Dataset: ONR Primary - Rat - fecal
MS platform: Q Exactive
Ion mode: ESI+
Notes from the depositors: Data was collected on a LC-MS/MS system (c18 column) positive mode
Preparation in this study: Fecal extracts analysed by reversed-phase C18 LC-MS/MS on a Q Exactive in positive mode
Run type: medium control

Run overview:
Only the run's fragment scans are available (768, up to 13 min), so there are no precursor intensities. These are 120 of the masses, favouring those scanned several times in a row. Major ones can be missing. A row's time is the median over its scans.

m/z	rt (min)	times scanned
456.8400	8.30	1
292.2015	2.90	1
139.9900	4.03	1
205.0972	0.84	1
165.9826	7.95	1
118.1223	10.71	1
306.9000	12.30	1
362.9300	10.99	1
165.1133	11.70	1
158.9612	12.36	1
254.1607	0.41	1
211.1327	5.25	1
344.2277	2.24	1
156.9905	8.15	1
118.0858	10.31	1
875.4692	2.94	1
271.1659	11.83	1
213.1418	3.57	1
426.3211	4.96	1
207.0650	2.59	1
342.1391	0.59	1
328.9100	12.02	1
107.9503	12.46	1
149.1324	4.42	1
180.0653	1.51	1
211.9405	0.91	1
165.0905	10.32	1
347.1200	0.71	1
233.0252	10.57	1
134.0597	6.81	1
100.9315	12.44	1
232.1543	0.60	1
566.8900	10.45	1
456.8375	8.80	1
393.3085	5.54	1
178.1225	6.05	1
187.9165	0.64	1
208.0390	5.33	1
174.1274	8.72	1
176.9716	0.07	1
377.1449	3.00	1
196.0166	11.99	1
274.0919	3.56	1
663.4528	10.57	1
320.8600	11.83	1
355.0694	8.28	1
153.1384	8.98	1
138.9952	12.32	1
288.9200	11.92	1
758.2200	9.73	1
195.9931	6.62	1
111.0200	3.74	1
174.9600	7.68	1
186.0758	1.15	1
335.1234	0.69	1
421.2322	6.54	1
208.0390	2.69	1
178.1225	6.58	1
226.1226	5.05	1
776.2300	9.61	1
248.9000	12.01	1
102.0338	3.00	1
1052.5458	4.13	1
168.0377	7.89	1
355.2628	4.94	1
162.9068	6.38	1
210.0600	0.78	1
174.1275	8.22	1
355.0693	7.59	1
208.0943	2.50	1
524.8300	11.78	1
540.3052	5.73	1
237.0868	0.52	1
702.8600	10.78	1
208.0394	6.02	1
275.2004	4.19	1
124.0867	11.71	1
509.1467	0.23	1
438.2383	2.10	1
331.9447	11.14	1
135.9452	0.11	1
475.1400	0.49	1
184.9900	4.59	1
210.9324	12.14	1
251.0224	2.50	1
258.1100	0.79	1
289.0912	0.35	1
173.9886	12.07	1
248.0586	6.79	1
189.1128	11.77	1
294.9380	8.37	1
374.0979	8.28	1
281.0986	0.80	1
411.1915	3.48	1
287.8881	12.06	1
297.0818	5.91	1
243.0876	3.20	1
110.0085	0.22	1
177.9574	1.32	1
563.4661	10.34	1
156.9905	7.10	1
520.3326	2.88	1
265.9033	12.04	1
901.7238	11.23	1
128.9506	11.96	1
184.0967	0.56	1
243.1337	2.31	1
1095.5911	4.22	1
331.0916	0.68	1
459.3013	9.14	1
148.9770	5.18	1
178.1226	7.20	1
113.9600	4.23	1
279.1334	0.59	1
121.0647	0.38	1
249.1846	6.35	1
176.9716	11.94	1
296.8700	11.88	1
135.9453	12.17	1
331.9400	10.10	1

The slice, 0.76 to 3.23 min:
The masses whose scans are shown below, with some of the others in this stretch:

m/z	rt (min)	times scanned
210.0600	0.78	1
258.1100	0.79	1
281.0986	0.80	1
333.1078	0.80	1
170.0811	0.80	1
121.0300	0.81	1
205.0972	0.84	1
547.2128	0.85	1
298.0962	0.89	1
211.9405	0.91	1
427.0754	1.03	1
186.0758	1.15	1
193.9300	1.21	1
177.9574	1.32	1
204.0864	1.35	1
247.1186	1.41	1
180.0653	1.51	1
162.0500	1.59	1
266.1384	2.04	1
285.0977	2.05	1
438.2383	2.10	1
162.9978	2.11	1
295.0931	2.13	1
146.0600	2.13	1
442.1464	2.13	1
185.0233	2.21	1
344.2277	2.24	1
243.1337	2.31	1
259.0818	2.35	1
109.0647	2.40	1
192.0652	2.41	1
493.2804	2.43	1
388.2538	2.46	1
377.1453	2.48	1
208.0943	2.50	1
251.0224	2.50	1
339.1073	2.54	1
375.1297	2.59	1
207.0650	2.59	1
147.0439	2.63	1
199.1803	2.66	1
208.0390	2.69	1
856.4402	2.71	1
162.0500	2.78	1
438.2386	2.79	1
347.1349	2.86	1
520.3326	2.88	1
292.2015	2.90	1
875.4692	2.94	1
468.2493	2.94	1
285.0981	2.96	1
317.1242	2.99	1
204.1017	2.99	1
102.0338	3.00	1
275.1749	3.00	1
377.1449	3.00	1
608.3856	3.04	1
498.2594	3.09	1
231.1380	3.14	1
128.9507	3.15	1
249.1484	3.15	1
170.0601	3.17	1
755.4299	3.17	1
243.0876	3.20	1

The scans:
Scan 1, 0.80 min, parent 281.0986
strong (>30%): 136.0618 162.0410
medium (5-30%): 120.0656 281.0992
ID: Tentatively 3-hydroxy-2-(7H-purin-6-ylcarbamoylamino)butanoic acid, CC(O)C(NC(=O)Nc1ncnc2nc[nH]c12)C(=O)O (C10H12N6O4, [M+H]+). Confidence 0.66.
Annotated peaks: 281.0992 precursor; 162.0410 C6H4N5O+; 136.0618 C5H6N5+; 120.0656 C4H10NO3+
Chance of each structure for C10H12N6O4 [M+H]+: 3-hydroxy-2-(7H-purin-6-ylcarbamoylamino)butanoic acid, CC(O)C(NC(=O)Nc1ncnc2nc[nH]c12)C(=O)O, p=0.66; other, p=0.34

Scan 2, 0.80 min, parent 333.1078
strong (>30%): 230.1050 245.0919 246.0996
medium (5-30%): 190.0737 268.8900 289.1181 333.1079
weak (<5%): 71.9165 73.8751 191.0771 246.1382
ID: Formula candidates: C16H17N2O6+ 0.89. The first would be C16H16N2O6 as [M+H]+. If C16H17N2O6+: peaks explained: 289.1181 C15H17N2O4+, 245.0919 C13H13N2O3+. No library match.

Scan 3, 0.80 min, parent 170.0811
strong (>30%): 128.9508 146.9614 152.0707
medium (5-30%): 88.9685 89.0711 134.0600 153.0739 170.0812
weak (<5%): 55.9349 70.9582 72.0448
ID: C8H12NO3+; most likely C8H11NO3 as [M+H]+. No structure assigned. Confidence 0.84.
Annotated peaks: 170.0812 precursor; 152.0707 C8H10NO2+; 134.0600 C8H8NO+; 72.0448 C3H6NO+
Chance of each structure for C8H11NO3 [M+H]+: Norepinephrine, NCC(O)c1ccc(O)c(O)c1, p=0.17; pyridoxine, Cc1ncc(CO)c(CO)c1O, p=0.05; other, p=0.78

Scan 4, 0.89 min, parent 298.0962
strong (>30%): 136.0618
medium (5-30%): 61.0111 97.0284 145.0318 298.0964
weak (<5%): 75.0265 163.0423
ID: C11H15N5O3S, seen as [M+H]+. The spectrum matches 5'-methylthioadenosine, CSCC1OC(n2cnc3c(N)ncnc32)C(O)C1O (MSI level 2). Class: Nucleosides, nucleotides, and analogues / 5-deoxyribonucleosides.
Annotated peaks: 298.0964 precursor; 163.0423 C6H11O3S+ from *C1OC(CSC)C(O)C1O; 145.0318 C6H9O2S+; 136.0618 C5H6N5+ protonated adenine; 97.0284 C5H5O2+; 75.0265 C3H7S+; 61.0111 C2H5S+

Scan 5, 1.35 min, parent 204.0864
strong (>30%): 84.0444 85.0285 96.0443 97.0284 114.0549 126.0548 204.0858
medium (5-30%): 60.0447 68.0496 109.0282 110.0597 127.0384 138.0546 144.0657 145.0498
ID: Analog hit: Glucosamine | NC1C(O)OC(CO)C(O)C1O | [M+H-H2O]+ | delta +42.0106 | +C2H2O. That gives C8H14NO5+. The link is tentative.
Annotated peaks: 204.0858 precursor; 145.0498 C6H9O4+; 144.0657 C6H10NO3+; 138.0546 C7H8NO2+; 127.0384 C6H7O3+; 126.0548 C6H8NO2+; 114.0549 C5H8NO2+; 110.0597 C6H8NO+; 109.0282 C6H5O2+; 97.0284 C5H5O2+; 96.0443 C5H6NO+; 85.0285 C4H5O2+; 84.0444 C4H6NO+; 68.0496 C4H6N+; 60.0447 C2H6NO+

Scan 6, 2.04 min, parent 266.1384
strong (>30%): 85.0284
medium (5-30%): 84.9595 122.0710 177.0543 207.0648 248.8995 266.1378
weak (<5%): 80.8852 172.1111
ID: The ion is C14H20NO4+. Confidence 0.99.
Annotated peaks: 266.1378 precursor; 207.0648 C11H11O4+; 177.0543 C10H9O3+; 85.0284 C4H5O2+

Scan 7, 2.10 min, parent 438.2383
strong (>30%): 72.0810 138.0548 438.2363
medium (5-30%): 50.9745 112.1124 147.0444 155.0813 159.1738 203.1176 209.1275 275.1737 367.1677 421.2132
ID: Ion formula probably C25H32N3O4+. Confidence 0.86.
Annotated peaks: 438.2363 precursor; 421.2132 C25H29N2O4+; 203.1176 C12H15N2O+; 159.1738 C10H23O+; 155.0813 C7H11N2O2+; 147.0444 C9H7O2+; 138.0548 C7H8NO2+; 112.1124 C7H14N+; 72.0810 C4H10N+
Chance of each structure for C25H31N3O4 [M+H]+: NCCCCNCCCN(C(=O)C=Cc1ccc(O)cc1)C(=O)C=Cc1ccc(O)cc1, p=0.13; Dicoumaroyl Spermidine, O=C(C=Cc1ccc(O)cc1)NCCCCNCCCNC(=O)C=Cc1ccc(O)cc1, p=0.04; other, p=0.83

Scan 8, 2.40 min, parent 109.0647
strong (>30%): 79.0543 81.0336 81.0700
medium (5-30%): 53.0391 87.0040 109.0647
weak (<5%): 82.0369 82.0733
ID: C7H9O+; most likely C7H8O as [M+H]+. No structure assigned. Confidence 0.94.
Annotated peaks: 109.0647 precursor; 81.0700 C6H9+; 81.0336 C5H5O+; 79.0543 C6H7+; 53.0391 C4H5+
Chance of each structure for C7H8O [M+H]+: 2-Allylfuran, C=CCc1ccco1, p=0.06; 3-prop-2-enylfuran, C=CCc1ccoc1, p=0.04; other, p=0.90

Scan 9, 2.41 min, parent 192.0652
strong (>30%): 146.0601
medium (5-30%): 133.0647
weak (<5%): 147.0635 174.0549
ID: C10H10NO3+; most likely C10H9NO3 as [M+H]+. No structure assigned. Confidence 0.97.
Annotated peaks: 146.0601 C9H8NO+; 133.0647 C9H9O+
Chance of each structure for C10H9NO3 [M+H]+: (2-oxo-2,3-dihydro-1H-indol-3-yl)acetic acid, O=C(O)CC1C(O)=Nc2ccccc21, p=0.22; 3-oxo-2,4-dihydro-1H-quinoline-2-carboxylic acid, O=C(O)C1Nc2ccccc2CC1=O, p=0.06; 2-oxo-1,2,3,4-tetrahydroquinoline-4-carboxylic acid, O=C(O)C1CC(O)=Nc2ccccc21, p=0.03; 5-hydroxyindole-3-acetic acid, O=C(O)Cc1c[nH]c2ccc(O)cc12, p=0.03; other, p=0.66

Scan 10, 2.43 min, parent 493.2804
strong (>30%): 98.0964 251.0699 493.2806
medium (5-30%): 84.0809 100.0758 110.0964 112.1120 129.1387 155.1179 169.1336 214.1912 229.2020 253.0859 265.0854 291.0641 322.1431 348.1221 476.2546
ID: C28H37N4O4+; most likely C28H36N4O4 as [M+H]+. No structure assigned. Confidence 0.99.
Annotated peaks: 493.2806 precursor; 476.2546 C28H34N3O4+; 322.1431 C20H20NO3+; 291.0641 C16H9N3O3+•; 265.0854 C17H13O3+; 253.0859 C16H13O3+; 251.0699 C16H11O3+; 229.2020 C11H25N4O+; 214.1912 C11H24N3O+; 169.1336 C9H17N2O+; 155.1179 C8H15N2O+; 129.1387 C7H17N2+; 112.1120 C7H14N+; 110.0964 C7H12N+; 100.0758 C5H10NO+; 98.0964 C6H12N+; 84.0809 C5H10N+
Chance of each structure for C28H36N4O4 [M+H]+: O=C1C2c3cc(ccc3OC2c2ccc(O)cc2)C2CC(O)=NCCCN1CCCCNCCCN2, p=0.28; O=C1CC2NCCCNCCCCN(CCCN1)C(=O)C=Cc1ccc(O)c(c1)Oc1ccc2cc1, p=0.17; O=C1CC2NCCCCNCCCN(CCCN1)C(=O)C1c3cc2ccc3OC1c1ccc(O)cc1, p=0.05; O=C1CC2NCCCNCCCCN(CCCN1)C(=O)C1c3c(cccc32)OC1c1ccc(O)cc1, p=0.04; other, p=0.46

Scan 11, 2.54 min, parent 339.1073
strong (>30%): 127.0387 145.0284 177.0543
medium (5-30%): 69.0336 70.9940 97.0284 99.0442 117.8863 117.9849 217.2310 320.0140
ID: The ion is C16H19O8+. Confidence 0.99. Class: Cinnamic acids and derivatives.
Annotated peaks: 177.0543 C10H9O3+; 145.0284 C9H5O2+; 127.0387 C6H7O3+; 99.0442 C5H7O2+; 97.0284 C5H5O2+; 69.0336 C4H5O+

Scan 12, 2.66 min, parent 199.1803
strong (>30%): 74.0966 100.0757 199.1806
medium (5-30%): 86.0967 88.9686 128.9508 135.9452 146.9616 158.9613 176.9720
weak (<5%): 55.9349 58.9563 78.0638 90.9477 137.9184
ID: C11H23N2O+; most likely C11H22N2O as [M+H]+. No structure assigned. Confidence 0.97.
Annotated peaks: 199.1806 precursor; 100.0757 C5H10NO+; 86.0967 C5H12N+; 74.0966 C4H12N+
Chance of each structure for C11H22N2O [M+H]+: 3-cyclohexyl-1,1-diethylurea, CCN(CC)C(=O)NC1CCCCC1, p=0.18; other, p=0.82

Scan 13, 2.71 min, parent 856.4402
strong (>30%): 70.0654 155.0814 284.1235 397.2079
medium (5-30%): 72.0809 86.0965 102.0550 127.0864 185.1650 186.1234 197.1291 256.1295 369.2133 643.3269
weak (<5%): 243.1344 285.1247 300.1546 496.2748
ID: C37H62N9O14+; most likely C37H61N9O14 as [M+H]+. No structure assigned. Confidence 0.98. Class: Carboxylic acids and derivatives.
Annotated peaks: 643.3269 C23H47N8O13+; 496.2748 C22H42NO11+; 369.2133 C17H29N4O5+; 300.1546 C13H22N3O5+; 284.1235 C12H18N3O5+; 256.1295 C11H18N3O4+; 197.1291 C10H17N2O2+; 186.1234 C8H16N3O2+; 185.1650 C10H21N2O+; 155.0814 C7H11N2O2+; 127.0864 C6H11N2O+; 102.0550 C4H8NO2+; 86.0965 C5H12N+; 72.0809 C4H10N+; 70.0654 C4H8N+

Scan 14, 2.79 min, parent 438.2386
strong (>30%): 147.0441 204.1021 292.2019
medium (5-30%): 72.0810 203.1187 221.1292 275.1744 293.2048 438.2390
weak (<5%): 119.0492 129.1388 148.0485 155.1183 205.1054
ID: Formula C25H31N3O4, ion [M+H]+. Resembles Dicoumaroyl Spermidine (O=C(C=Cc1ccc(O)cc1)NCCCCNCCCNC(=O)C=Cc1ccc(O)cc1) but not peak for peak; possibly an isomer. Compound class: Benzenoids > Benzene and substituted derivatives.
Annotated peaks: 438.2390 precursor; 292.2019 C16H26N3O2+; 221.1292 C12H17N2O2+; 204.1021 C12H14NO2+; 203.1187 C12H15N2O+; 147.0441 C9H7O2+; 129.1388 C7H17N2+; 119.0492 C8H7O+; 72.0810 C4H10N+

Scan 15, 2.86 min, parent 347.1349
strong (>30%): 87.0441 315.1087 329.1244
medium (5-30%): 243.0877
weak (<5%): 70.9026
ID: C16H19N4O5+; most likely C16H18N4O5 as [M+H]+. No structure assigned. Confidence 0.91.
Annotated peaks: 329.1244 C16H17N4O4+; 315.1087 C15H15N4O4+; 243.0877 C12H11N4O2+; 87.0441 C4H7O2+

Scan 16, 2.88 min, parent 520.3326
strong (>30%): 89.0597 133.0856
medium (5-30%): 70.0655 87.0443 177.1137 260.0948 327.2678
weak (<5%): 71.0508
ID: C22H46O12, seen as [M+NH4]+; assigned to undecaethylene glycol, OCCOCCOCCOCCOCCOCCOCCOCCOCCOCCOCCO. Confidence 0.94. Class: Organooxygen compounds.
Annotated peaks: 133.0856 C6H13O3+ from *CCOCCOCCO; 89.0597 C4H9O2+ from *CCOCCO; 87.0443 C4H7O2+
Chance of each structure for C22H46O12 [M+NH4]+: undecaethylene glycol, OCCOCCOCCOCCOCCOCCOCCOCCOCCOCCOCCO, p=0.94; other, p=0.06

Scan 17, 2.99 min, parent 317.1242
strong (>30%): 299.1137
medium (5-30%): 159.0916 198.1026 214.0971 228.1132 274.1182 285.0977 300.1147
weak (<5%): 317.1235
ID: C15H17N4O4+; most likely C15H16N4O4 as [M+H]+. No structure assigned. Confidence 0.96. Class: Pteridines and derivatives.
Annotated peaks: 317.1235 precursor; 299.1137 C15H15N4O3+; 285.0977 C14H13N4O3+; 274.1182 C14H16N3O3+; 228.1132 C13H14N3O+; 214.0971 C12H12N3O+; 198.1026 C12H12N3+; 159.0916 C10H11N2+

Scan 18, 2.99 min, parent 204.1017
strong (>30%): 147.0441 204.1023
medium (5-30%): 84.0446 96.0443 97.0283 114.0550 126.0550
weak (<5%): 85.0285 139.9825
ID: The ion is C12H14NO2+. Confidence 0.99.
Annotated peaks: 204.1023 precursor; 147.0441 C9H7O2+; 126.0550 C6H8NO2+; 114.0550 C5H8NO2+; 97.0283 C5H5O2+; 96.0443 C5H6NO+; 84.0446 C4H6NO+

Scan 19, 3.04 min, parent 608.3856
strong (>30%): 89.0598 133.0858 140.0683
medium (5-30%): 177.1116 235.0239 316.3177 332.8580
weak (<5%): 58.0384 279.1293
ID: C26H54O14, seen as [M+NH4]+; assigned to HO-PEG13-OH, OCCOCCOCCOCCOCCOCCOCCOCCOCCOCCOCCOCCOCCO. Confidence 0.92. Class: Organooxygen compounds.
Annotated peaks: 235.0239 C11H7O6+; 177.1116 C8H17O4+ from *CCOCCOCCOCCO; 133.0858 C6H13O3+ from *CCOCCOCCO; 89.0598 C4H9O2+ from *CCOCCO
Chance of each structure for C26H54O14 [M+NH4]+: HO-PEG13-OH, OCCOCCOCCOCCOCCOCCOCCOCCOCCOCCOCCOCCOCCO, p=0.92; other, p=0.08

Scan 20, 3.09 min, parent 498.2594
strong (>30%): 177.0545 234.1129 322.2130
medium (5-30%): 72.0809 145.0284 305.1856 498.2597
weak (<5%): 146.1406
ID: [M+H]+, C27H35N3O6, COc1cc(C=CC(=O)NCCCCNCCCNC(=O)C=Cc2ccc(O)c(OC)c2)ccc1O, Di-feruloyl-spermidine [level 2].
Annotated peaks: 498.2597 precursor; 322.2130 C17H28N3O3+; 305.1856 C17H25N2O3+; 234.1129 C13H16NO3+ from *CCCNC(=O)C=Cc1ccc(O)c(OC)c1; 177.0545 C10H9O3+ feruloyl acylium; 145.0284 C9H5O2+

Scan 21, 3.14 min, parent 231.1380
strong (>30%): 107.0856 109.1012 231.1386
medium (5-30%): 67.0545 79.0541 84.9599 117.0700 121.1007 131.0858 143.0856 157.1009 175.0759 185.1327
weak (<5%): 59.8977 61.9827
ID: The ion is C15H19O2+. Confidence 1.00.
Annotated peaks: 231.1386 precursor; 185.1327 C14H17+; 175.0759 C11H11O2+; 157.1009 C12H13+; 143.0856 C11H11+; 131.0858 C10H11+; 121.1007 C9H13+; 117.0700 C9H9+; 109.1012 C8H13+; 107.0856 C8H11+; 79.0541 C6H7+; 67.0545 C5H7+

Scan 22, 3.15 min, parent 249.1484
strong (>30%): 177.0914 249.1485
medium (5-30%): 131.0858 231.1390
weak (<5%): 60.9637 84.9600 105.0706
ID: The ion is C15H21O3+. Confidence 1.00.
Annotated peaks: 249.1485 precursor; 231.1390 C15H19O2+; 177.0914 C11H13O2+; 131.0858 C10H11+; 105.0706 C8H9+

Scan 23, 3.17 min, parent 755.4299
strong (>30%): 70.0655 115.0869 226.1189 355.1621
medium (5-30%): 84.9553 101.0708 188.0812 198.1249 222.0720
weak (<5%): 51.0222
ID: The ion is C34H59N8O11+. Confidence 0.97.
Annotated peaks: 226.1189 C10H16N3O3+; 222.0720 C6H12N3O6+; 188.0812 C10H10N3O+; 115.0869 C5H11N2O+; 101.0708 C4H9N2O+; 70.0655 C4H8N+; 51.0222 C4H3+

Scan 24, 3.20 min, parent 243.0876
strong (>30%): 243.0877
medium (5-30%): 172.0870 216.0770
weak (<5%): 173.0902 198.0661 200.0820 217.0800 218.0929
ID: C12H10N4O2, seen as [M+H]+. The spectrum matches lumichrome, Cc1cc2nc3nc(O)nc(O)c3nc2cc1C (MSI level 2).
Annotated peaks: 243.0877 precursor; 216.0770 C11H10N3O2+; 200.0820 C11H10N3O+; 198.0661 C11H8N3O+; 172.0870 C10H10N3+

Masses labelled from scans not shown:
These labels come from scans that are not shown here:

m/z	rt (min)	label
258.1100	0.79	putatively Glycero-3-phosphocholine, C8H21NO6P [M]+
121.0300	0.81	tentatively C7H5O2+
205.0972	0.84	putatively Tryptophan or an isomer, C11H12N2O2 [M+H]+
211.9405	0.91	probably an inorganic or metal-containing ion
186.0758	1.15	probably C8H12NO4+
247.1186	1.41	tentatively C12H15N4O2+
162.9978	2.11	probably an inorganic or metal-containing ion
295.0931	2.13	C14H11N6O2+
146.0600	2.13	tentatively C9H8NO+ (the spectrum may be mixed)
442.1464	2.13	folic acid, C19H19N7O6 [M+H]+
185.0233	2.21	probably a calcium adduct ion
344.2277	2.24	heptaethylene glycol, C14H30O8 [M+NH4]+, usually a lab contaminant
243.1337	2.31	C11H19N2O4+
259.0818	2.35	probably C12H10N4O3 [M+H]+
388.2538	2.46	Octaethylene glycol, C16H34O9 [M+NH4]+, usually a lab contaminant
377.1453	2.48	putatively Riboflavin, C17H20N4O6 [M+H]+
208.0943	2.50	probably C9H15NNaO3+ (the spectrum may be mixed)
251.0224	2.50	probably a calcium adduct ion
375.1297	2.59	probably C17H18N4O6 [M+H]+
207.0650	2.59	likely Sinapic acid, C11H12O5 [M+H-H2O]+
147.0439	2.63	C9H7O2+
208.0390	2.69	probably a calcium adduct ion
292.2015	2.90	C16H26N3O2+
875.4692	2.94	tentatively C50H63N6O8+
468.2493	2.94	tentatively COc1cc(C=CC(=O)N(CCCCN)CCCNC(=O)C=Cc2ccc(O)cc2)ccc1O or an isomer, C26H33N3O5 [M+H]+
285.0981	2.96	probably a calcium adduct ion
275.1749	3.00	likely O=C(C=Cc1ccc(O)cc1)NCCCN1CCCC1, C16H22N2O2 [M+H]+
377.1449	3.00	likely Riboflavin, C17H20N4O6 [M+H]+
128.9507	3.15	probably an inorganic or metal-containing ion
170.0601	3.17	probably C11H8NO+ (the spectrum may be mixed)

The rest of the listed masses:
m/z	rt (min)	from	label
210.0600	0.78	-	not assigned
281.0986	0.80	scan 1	tentatively 3-hydroxy-2-(7H-purin-6-ylcarbamoylamino)butanoic acid, C10H12N6O4 [M+H]+
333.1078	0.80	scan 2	not assigned
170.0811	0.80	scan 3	probably C8H11NO3 [M+H]+
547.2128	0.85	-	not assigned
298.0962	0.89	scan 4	putatively 5'-methylthioadenosine, C11H15N5O3S [M+H]+
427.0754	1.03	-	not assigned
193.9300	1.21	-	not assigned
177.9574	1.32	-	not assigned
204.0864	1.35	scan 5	C8H14NO5+
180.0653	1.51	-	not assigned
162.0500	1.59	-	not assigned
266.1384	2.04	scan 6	C14H20NO4+
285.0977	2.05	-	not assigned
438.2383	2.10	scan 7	tentatively C25H32N3O4+
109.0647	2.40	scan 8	probably C7H8O [M+H]+
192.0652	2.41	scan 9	probably C10H9NO3 [M+H]+
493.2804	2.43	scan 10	probably C28H36N4O4 [M+H]+
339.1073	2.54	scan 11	C16H19O8+
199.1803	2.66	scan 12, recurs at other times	probably C11H22N2O [M+H]+ (perhaps background, or a peak's tail)
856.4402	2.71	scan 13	probably C37H61N9O14 [M+H]+
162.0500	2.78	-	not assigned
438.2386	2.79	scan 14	tentatively Dicoumaroyl Spermidine or an isomer, C25H31N3O4 [M+H]+
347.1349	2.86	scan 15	probably C16H18N4O5 [M+H]+
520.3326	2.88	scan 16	undecaethylene glycol, C22H46O12 [M+NH4]+, usually a lab contaminant
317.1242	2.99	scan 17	probably C15H16N4O4 [M+H]+
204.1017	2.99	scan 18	C12H14NO2+
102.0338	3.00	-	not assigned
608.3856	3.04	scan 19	HO-PEG13-OH, C26H54O14 [M+NH4]+, usually a lab contaminant
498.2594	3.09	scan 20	putatively Di-feruloyl-spermidine, C27H35N3O6 [M+H]+
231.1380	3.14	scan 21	C15H19O2+
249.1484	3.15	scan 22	C15H21O3+
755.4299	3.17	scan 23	C34H59N8O11+
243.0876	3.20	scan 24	putatively lumichrome, C12H10N4O2 [M+H]+